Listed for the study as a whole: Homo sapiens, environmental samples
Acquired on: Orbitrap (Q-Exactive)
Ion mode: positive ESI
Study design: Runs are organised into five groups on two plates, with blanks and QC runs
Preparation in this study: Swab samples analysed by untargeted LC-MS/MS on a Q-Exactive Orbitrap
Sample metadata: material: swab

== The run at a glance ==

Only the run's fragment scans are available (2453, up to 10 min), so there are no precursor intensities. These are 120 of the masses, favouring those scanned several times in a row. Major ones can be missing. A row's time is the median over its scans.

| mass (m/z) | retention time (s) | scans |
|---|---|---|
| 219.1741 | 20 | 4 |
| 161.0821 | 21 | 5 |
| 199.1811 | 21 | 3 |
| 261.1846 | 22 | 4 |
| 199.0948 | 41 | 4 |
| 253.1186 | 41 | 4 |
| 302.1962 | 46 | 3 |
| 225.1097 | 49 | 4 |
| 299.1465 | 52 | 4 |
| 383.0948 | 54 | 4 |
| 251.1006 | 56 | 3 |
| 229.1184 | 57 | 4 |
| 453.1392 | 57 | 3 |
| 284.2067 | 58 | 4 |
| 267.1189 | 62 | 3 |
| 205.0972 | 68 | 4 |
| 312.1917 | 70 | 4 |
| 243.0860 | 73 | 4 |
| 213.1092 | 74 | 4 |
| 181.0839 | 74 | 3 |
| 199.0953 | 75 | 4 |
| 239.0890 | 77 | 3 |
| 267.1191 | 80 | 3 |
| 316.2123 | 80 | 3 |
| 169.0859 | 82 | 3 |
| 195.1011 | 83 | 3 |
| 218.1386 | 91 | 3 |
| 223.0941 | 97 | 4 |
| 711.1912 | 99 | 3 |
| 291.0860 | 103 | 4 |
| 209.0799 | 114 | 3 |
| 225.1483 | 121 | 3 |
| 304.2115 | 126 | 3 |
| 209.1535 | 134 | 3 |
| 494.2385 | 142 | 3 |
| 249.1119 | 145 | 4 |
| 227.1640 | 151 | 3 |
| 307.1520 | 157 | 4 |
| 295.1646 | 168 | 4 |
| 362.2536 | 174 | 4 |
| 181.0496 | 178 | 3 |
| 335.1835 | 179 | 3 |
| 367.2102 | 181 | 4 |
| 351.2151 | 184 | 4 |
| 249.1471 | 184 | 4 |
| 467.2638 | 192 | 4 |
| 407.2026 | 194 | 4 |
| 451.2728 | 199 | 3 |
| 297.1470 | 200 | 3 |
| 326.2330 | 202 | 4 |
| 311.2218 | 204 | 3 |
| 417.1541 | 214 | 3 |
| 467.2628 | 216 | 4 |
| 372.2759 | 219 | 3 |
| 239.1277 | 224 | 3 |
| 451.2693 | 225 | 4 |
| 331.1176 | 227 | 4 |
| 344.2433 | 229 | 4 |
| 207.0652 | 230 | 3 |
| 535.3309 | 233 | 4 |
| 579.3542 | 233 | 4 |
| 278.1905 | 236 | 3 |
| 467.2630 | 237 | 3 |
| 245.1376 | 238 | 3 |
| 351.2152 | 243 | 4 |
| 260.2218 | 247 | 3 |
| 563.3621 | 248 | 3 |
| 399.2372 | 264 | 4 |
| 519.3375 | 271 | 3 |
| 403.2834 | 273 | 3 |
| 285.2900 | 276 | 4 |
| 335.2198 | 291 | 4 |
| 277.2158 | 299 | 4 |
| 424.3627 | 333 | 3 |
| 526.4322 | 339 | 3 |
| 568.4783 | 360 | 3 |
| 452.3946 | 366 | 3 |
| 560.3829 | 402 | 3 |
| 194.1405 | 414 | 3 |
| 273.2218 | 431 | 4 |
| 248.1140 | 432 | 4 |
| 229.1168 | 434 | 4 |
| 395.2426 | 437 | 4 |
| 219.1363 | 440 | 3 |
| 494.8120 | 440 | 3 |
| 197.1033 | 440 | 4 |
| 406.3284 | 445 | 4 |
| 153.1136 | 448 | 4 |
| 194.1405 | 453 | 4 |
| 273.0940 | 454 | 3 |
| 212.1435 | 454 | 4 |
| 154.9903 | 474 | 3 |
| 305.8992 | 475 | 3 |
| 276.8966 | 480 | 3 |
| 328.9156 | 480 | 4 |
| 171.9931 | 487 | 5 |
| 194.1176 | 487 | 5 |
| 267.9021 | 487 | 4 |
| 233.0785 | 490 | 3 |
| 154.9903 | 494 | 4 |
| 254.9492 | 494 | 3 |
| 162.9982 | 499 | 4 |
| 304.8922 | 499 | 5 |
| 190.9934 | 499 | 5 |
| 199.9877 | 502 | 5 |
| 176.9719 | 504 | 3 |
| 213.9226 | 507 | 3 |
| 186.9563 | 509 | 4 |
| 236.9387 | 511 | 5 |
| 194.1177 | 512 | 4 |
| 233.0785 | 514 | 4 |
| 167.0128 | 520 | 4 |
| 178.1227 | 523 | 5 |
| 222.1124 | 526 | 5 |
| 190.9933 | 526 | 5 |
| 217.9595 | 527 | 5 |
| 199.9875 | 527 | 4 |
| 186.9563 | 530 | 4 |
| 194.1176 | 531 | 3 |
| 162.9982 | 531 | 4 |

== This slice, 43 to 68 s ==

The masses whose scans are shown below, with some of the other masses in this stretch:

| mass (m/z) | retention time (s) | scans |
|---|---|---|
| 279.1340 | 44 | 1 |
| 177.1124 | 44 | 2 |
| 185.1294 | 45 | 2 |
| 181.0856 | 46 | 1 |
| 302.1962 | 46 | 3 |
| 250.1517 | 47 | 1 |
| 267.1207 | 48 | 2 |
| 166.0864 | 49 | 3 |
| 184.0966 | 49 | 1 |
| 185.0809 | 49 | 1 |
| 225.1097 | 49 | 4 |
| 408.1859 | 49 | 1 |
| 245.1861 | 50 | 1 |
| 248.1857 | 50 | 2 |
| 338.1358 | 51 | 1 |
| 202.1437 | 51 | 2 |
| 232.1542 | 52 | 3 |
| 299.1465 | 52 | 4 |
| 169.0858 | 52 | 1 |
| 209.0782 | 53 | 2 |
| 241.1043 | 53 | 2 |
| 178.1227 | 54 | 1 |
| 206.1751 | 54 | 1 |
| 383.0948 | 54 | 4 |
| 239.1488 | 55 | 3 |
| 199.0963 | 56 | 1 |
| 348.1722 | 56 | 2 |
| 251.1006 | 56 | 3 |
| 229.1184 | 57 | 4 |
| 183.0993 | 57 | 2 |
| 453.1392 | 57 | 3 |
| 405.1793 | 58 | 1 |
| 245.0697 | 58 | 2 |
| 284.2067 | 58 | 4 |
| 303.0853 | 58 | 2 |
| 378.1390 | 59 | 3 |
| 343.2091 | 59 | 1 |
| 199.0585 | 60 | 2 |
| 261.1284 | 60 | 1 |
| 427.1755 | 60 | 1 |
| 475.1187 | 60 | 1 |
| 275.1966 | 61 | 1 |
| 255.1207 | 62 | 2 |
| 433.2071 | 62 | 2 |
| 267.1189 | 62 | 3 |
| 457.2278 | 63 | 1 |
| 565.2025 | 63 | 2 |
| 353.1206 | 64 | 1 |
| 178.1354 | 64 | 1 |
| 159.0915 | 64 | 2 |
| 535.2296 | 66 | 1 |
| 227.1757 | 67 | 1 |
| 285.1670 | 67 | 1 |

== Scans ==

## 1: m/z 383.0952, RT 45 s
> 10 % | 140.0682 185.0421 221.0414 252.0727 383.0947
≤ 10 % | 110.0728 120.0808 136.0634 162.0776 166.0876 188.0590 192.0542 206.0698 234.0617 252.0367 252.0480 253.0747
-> Tentative composition C15H20NaO10+.

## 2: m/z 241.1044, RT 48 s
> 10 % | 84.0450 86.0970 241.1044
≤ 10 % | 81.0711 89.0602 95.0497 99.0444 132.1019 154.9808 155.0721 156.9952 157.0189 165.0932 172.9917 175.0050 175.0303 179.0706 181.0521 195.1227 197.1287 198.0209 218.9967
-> By mass alone: 132.1019 C6H14NO2+, 99.0444 C5H7O2+, 89.0602 C4H9O2+.

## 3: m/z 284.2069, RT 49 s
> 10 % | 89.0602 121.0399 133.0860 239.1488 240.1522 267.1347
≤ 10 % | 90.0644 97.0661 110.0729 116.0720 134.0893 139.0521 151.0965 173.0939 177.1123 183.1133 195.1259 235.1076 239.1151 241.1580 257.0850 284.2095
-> Likely formula C12H26O6 ([M+NH4]+, ion C12H30NO6+). This scan alone may not settle the call. Confidence 0.86.
Ranked candidates for C12H26O6 [M+NH4]+:
  0.49 3,6,9,12,15-Pentaoxaheptadecan-1-ol, CCOCCOCCOCCOCCOCCO
  0.51 other
Peak formulas, by exact mass:
  284.2095 C12H30NO6+ (precursor)
  239.1488 C10H23O6+
  151.0965 C6H15O4+
  133.0860 C6H13O3+
  89.0602 C4H9O2+

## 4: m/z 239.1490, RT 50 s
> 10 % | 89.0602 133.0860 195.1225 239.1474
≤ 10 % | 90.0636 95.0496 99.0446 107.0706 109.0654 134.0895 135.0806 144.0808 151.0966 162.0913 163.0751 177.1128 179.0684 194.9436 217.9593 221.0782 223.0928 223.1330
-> [M+H]+ of C10H22O6, probably pentaethylene glycol, OCCOCCOCCOCCOCCO. Confidence 0.78. Likely class: Organooxygen compounds.
Ranked candidates for C10H22O6 [M+H]+:
  0.78 pentaethylene glycol, OCCOCCOCCOCCOCCO
  0.22 other
Peak formulas, by exact mass:
  239.1474 C10H23O6+ (precursor)
  195.1225 C8H19O5+
  133.0860 C6H13O3+
  89.0602 C4H9O2+

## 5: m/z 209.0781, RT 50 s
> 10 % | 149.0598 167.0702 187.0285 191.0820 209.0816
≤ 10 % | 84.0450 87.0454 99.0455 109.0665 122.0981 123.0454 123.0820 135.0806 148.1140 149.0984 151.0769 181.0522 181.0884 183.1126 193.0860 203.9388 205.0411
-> No annotation.

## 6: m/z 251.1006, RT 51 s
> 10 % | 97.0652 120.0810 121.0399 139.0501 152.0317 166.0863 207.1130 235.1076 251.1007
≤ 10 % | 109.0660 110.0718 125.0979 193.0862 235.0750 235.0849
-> Likely formula C10H16N2O4 ([M+Na]+, ion C10H16N2NaO4+). Another ion of the same compound would help confirm this. Confidence 0.75.
Peak formulas, by exact mass:
  251.1007 C10H16N2NaO4+ (precursor)
  166.0863 C9H12NO2+
  152.0317 C5H7NNaO3+
  139.0501 C6H7N2O2+
  121.0399 C6H5N2O+
  120.0810 C8H10N+
  97.0652 C6H9O+

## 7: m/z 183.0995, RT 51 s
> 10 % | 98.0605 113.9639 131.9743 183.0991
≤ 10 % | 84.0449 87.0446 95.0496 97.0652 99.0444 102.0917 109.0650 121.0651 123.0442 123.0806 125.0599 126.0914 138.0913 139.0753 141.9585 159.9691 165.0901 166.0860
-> The ion is C6H11N6O+.

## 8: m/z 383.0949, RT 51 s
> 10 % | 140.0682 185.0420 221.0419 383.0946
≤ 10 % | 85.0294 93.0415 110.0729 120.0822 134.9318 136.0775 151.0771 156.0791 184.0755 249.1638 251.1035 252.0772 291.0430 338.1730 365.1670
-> The ion is C15H20NaO10+. Confidence 0.96.
Peak formulas, by exact mass:
  383.0946 C15H20NaO10+ (precursor)
  221.0419 C9H10NaO5+
  185.0420 C6H10NaO5+
  85.0294 C4H5O2+

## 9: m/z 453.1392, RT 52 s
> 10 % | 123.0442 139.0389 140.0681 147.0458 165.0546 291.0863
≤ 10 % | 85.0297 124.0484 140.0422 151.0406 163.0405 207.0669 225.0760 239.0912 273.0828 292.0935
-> [M+H]+ of C21H24O11; a weak lead is Catechin 7-O-glucopyranoside, OCC1OC(Oc2cc(O)c3c(c2)OC(c2ccc(O)c(O)c2)C(O)C3)C(O)C(O)C1O or something close to it. Confidence 0.50. Likely class: Flavonoids.
Peak formulas, by exact mass:
  291.0863 C15H15O6+
  165.0546 C9H9O3+
  139.0389 C7H7O3+
  123.0442 C7H7O2+

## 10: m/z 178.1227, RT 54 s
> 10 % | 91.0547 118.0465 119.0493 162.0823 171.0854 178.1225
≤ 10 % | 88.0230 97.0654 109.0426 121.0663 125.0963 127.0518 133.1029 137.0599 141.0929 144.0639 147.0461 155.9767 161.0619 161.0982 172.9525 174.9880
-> Tentative composition C11H16NO+.

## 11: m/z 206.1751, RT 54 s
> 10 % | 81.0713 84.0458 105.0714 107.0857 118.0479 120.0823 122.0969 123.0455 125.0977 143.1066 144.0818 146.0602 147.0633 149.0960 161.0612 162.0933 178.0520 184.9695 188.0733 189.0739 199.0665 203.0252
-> Tentative composition C10H24NO3+. This scan alone may not settle the call. Much of the strong signal is not assigned to this ion.

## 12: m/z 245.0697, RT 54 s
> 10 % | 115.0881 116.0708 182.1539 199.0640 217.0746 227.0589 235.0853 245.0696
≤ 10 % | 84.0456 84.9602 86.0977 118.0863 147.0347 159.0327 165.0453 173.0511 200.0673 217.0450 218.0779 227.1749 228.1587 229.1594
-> Likely metal adduct ion. This scan alone may not settle the call. Confidence 0.83.

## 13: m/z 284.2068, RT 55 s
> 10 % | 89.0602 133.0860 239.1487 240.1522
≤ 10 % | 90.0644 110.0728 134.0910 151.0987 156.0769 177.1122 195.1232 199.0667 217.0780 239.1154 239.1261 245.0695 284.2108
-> [M+NH4]+ of C12H26O6; best candidate, uncertain: 3,6,9,12,15-Pentaoxaheptadecan-1-ol, CCOCCOCCOCCOCCOCCO. Confidence 0.54. Likely class: Organooxygen compounds.
Ranked candidates for C12H26O6 [M+NH4]+:
  0.54 3,6,9,12,15-Pentaoxaheptadecan-1-ol, CCOCCOCCOCCOCCOCCO
  0.46 other
Peak formulas, by exact mass:
  239.1487 C10H23O6+
  133.0860 C6H13O3+
  89.0602 C4H9O2+

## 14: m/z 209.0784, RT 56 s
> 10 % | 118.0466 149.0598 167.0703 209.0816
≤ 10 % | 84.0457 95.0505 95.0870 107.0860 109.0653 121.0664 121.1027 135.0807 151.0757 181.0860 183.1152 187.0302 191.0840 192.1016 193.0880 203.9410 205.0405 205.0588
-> By mass alone: 109.0653 C7H9O+, 107.0860 C8H11+.

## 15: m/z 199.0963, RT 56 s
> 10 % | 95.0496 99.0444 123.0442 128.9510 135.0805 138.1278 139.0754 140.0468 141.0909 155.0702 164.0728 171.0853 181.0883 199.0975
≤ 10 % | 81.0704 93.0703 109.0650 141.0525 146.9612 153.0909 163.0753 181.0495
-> Likely formula C10H14O4 ([M+H]+, ion C10H15O4+). This scan alone may not settle the call. Confidence 0.88.
Peak formulas, by exact mass:
  199.0975 C10H15O4+ (precursor)
  163.0753 C10H11O2+
  155.0702 C8H11O3+
  153.0909 C9H13O2+
  141.0909 C8H13O2+
  140.0468 C7H8O3+•
  139.0754 C8H11O2+
  135.0805 C9H11O+
  123.0442 C7H7O2+
  109.0650 C7H9O+
  99.0444 C5H7O2+
  95.0496 C6H7O+
  93.0703 C7H9+
  81.0704 C6H9+

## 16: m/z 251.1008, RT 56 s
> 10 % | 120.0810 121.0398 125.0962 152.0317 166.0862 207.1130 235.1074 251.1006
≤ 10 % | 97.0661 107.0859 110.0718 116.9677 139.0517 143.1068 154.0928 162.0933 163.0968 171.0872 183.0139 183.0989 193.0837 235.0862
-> Tentative composition C10H16N2NaO4+. This scan alone may not settle the call. Confidence 0.59.
Ranked candidates for C10H16N2O4 [M+Na]+:
  0.20 3-(3,6-dioxo-5-propan-2-ylpiperazin-2-yl)propanoic acid, CC(C)C1NC(=O)C(CCC(=O)O)NC1=O
  0.80 other
Peak formulas, by exact mass:
  251.1006 C10H16N2NaO4+ (precursor)
  193.0837 C9H14NaO3+
  183.0989 C8H16NaO3+
  166.0862 C9H12NO2+
  163.0968 C7H15O4+
  152.0317 C5H7NNaO3+
  143.1068 C8H15O2+
  125.0962 C8H13O+
  121.0398 C6H5N2O+
  120.0810 C8H10N+
  107.0859 C8H11+

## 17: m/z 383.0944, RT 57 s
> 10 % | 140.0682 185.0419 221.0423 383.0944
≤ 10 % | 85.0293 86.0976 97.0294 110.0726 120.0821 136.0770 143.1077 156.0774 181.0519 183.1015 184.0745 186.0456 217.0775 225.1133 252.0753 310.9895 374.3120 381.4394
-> The ion is C15H20NaO10+. Confidence 0.99.
Peak formulas, by exact mass:
  383.0944 C15H20NaO10+ (precursor)
  221.0423 C9H10NaO5+
  185.0419 C6H10NaO5+
  183.1015 C10H15O3+

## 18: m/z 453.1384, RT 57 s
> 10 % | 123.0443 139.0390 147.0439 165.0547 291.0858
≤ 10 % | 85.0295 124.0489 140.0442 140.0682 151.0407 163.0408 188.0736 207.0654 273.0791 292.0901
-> [M+H]+ of C21H24O11; a weak lead is Catechin 7-O-glucopyranoside, OCC1OC(Oc2cc(O)c3c(c2)OC(c2ccc(O)c(O)c2)C(O)C3)C(O)C(O)C1O or something close to it. Confidence 0.50. Likely class: Flavonoids.
Peak formulas, by exact mass:
  291.0858 C15H15O6+
  207.0654 C11H11O4+
  165.0547 C9H9O3+
  147.0439 C9H7O2+
  139.0390 C7H7O3+
  123.0443 C7H7O2+

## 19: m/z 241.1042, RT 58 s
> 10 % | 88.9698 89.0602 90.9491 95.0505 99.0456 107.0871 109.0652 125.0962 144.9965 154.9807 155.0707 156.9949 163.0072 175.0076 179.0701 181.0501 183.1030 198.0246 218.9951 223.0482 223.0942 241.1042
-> Neutral losses: H2O to 223.0942. By mass alone: 125.0962 C8H13O+, 89.0602 C4H9O2+.

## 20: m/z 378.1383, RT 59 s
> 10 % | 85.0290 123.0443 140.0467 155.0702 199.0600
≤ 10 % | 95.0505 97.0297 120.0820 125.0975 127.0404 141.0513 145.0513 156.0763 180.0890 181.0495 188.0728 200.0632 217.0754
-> Glucosyringic acid, COc1cc(C(=O)O)cc(OC)c1OC1OC(CO)C(O)C(O)C1O or a close isomer (C15H20O10, [M+NH4]+). Confidence 0.94. Likely class: Tannins.
Ranked candidates for C15H20O10 [M+NH4]+:
  0.40 Glucosyringic acid, COc1cc(C(=O)O)cc(OC)c1OC1OC(CO)C(O)C(O)C1O
  0.12 Benzoic acid + 1O, 2MeO, O-Hex, COc1cc(C(=O)OC2OC(CO)C(O)C(O)C2O)cc(OC)c1O
  0.48 other
Peak formulas, by exact mass:
  199.0600 C9H11O5+
  181.0495 C9H9O4+
  155.0702 C8H11O3+
  140.0467 C7H8O3+•
  123.0443 C7H7O2+
  85.0290 C4H5O2+

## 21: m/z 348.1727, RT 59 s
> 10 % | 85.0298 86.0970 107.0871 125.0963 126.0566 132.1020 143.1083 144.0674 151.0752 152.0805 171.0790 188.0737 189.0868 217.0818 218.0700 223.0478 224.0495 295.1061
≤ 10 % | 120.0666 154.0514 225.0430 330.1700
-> By mass alone: 132.1020 C6H14NO2+, 125.0963 C8H13O+, 86.0970 C5H12N+.

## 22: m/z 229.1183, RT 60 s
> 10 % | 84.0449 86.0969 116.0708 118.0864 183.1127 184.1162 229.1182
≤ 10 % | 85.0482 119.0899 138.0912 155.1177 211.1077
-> Appears at about the same time as scan 6, and the two masses fit one molecule, C10H16N2O4, as [M+Na]+ there and [M+H]+ here. [M+H]+ of Pyroglutamylvaline (C10H16N2O4); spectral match. CC(C)C(NC(=O)C1CCC(=O)N1)C(=O)O. Belongs to Carboxylic acids and derivatives.
Peak formulas, by exact mass:
  229.1182 C10H17N2O4+ (precursor)
  211.1077 C10H15N2O3+
  183.1127 C9H15N2O2+
  155.1177 C8H15N2O+
  138.0912 C8H12NO+
  118.0864 C5H12NO2+
  116.0708 C5H10NO2+
  86.0969 C5H12N+
  84.0449 C4H6NO+

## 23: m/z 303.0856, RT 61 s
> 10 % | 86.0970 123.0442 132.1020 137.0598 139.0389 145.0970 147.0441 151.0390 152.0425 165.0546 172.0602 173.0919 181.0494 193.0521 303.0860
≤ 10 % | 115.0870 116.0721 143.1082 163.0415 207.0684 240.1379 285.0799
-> By mass alone: 173.0919 C7H13N2O3+, 145.0970 C6H13N2O2+, 139.0389 C7H7O3+, 132.1020 C6H14NO2+, 123.0442 C7H7O2+, 115.0870 C5H11N2O+, 86.0970 C5H12N+.

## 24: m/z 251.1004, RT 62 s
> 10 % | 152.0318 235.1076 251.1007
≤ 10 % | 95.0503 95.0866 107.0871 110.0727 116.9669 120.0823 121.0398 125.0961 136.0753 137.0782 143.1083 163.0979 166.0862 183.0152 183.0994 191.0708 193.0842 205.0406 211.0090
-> Appears at about the same time as scan 22, and together they fit one molecule, C10H16N2O4, as [M+H]+ there and [M+Na]+ here. That would make the ion C10H16N2NaO4+.
Ranked candidates for C10H16N2O4 [M+Na]+:
  0.23 3-(3,6-dioxo-5-propan-2-ylpiperazin-2-yl)propanoic acid, CC(C)C1NC(=O)C(CCC(=O)O)NC1=O
  0.77 other
Peak formulas, by exact mass:
  251.1007 C10H16N2NaO4+ (precursor)
  193.0842 C9H14NaO3+
  183.0994 C8H16NaO3+
  166.0862 C9H12NO2+
  152.0318 C5H7NNaO3+
  136.0753 C8H10NO+
  125.0961 C8H13O+
  121.0398 C6H5N2O+

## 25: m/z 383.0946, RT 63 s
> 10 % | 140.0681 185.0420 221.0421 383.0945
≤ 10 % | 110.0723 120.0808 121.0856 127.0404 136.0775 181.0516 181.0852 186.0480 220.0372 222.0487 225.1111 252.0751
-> Comes out with scan 20, and together they fit one molecule, C15H20O10, as [M+NH4]+ there and [M+Na]+ here. Going by this scan only: Neutral losses: C6H10O5 to 221.0421. By mass alone: 120.0808 C8H10N+.

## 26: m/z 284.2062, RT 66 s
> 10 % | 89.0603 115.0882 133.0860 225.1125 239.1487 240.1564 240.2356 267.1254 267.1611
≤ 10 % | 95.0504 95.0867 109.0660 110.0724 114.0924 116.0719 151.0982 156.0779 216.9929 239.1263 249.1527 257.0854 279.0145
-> Likely formula C12H26O6 ([M+NH4]+, ion C12H30NO6+). Confidence 0.86. Likely class: Organooxygen compounds. This scan alone may not settle the call.
Ranked candidates for C12H26O6 [M+NH4]+:
  0.49 3,6,9,12,15-Pentaoxaheptadecan-1-ol, CCOCCOCCOCCOCCOCCO
  0.51 other
Peak formulas, by exact mass:
  239.1487 C10H23O6+
  133.0860 C6H13O3+
  89.0603 C4H9O2+

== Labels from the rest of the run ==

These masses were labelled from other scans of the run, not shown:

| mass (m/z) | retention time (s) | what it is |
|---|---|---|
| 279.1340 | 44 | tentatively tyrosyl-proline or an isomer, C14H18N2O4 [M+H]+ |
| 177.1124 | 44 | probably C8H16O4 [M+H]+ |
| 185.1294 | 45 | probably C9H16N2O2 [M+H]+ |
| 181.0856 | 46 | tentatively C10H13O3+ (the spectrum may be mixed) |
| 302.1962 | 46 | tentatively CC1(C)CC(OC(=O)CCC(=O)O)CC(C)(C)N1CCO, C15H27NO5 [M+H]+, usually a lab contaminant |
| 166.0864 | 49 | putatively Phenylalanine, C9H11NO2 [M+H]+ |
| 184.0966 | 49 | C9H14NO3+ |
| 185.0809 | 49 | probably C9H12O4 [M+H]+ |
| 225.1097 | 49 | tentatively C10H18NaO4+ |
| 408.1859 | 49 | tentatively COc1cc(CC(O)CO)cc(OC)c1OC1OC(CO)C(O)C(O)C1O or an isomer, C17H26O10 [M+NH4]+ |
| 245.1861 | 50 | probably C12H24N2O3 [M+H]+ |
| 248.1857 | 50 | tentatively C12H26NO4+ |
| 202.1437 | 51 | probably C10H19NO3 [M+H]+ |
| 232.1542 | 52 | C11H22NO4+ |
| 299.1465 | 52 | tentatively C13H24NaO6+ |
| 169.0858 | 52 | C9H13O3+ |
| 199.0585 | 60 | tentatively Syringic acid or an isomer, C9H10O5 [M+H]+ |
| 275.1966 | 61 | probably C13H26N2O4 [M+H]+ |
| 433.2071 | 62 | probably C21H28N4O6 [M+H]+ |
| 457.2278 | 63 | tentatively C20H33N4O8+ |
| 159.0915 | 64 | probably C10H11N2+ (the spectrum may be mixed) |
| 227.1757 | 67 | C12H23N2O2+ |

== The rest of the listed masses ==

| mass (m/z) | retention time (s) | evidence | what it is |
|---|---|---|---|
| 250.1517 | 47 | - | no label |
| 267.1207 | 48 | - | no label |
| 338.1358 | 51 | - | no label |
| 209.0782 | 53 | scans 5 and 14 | no label |
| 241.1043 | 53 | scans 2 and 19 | no label |
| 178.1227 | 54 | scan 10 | tentatively C11H16NO+ |
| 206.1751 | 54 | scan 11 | tentatively C10H24NO3+ (the spectrum may be mixed) |
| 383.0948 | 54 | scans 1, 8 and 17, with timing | probably [M+Na]+ of the molecule that gives 378.1390 (Glucosyringic acid or an isomer) |
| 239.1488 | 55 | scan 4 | likely pentaethylene glycol, C10H22O6 [M+H]+, usually a lab contaminant |
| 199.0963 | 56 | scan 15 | probably C10H14O4 [M+H]+ |
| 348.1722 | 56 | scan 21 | no label |
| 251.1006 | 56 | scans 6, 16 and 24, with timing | probably [M+Na]+ of the molecule that gives 229.1184 (putatively Pyroglutamylvaline) |
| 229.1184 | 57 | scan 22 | putatively Pyroglutamylvaline, C10H16N2O4 [M+H]+ |
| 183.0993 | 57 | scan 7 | probably C6H11N6O+ |
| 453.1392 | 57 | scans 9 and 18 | tentatively Catechin 7-O-glucopyranoside or an isomer, C21H24O11 [M+H]+ |
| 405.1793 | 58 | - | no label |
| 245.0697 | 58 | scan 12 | probably a metal adduct ion |
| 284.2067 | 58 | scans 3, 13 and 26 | tentatively 3,6,9,12,15-Pentaoxaheptadecan-1-ol, C12H26O6 [M+NH4]+, usually a lab contaminant |
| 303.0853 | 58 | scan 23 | no label |
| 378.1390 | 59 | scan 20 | Glucosyringic acid or an isomer, C15H20O10 [M+NH4]+ |
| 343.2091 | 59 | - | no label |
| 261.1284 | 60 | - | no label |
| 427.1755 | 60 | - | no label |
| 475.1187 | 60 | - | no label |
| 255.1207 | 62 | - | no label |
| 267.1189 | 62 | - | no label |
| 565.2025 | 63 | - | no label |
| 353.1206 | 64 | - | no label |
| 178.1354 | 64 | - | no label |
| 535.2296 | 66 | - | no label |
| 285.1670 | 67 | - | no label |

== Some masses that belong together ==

- At 57 s, 2 masses probably come from one molecule, putatively Pyroglutamylvaline (C10H16N2O4): 229.1184 [M+H]+ and 251.1006 [M+Na]+.
- At 59 s, 2 masses probably come from one molecule, Glucosyringic acid or an isomer (C15H20O10): 378.1390 [M+NH4]+ and 383.0948 [M+Na]+.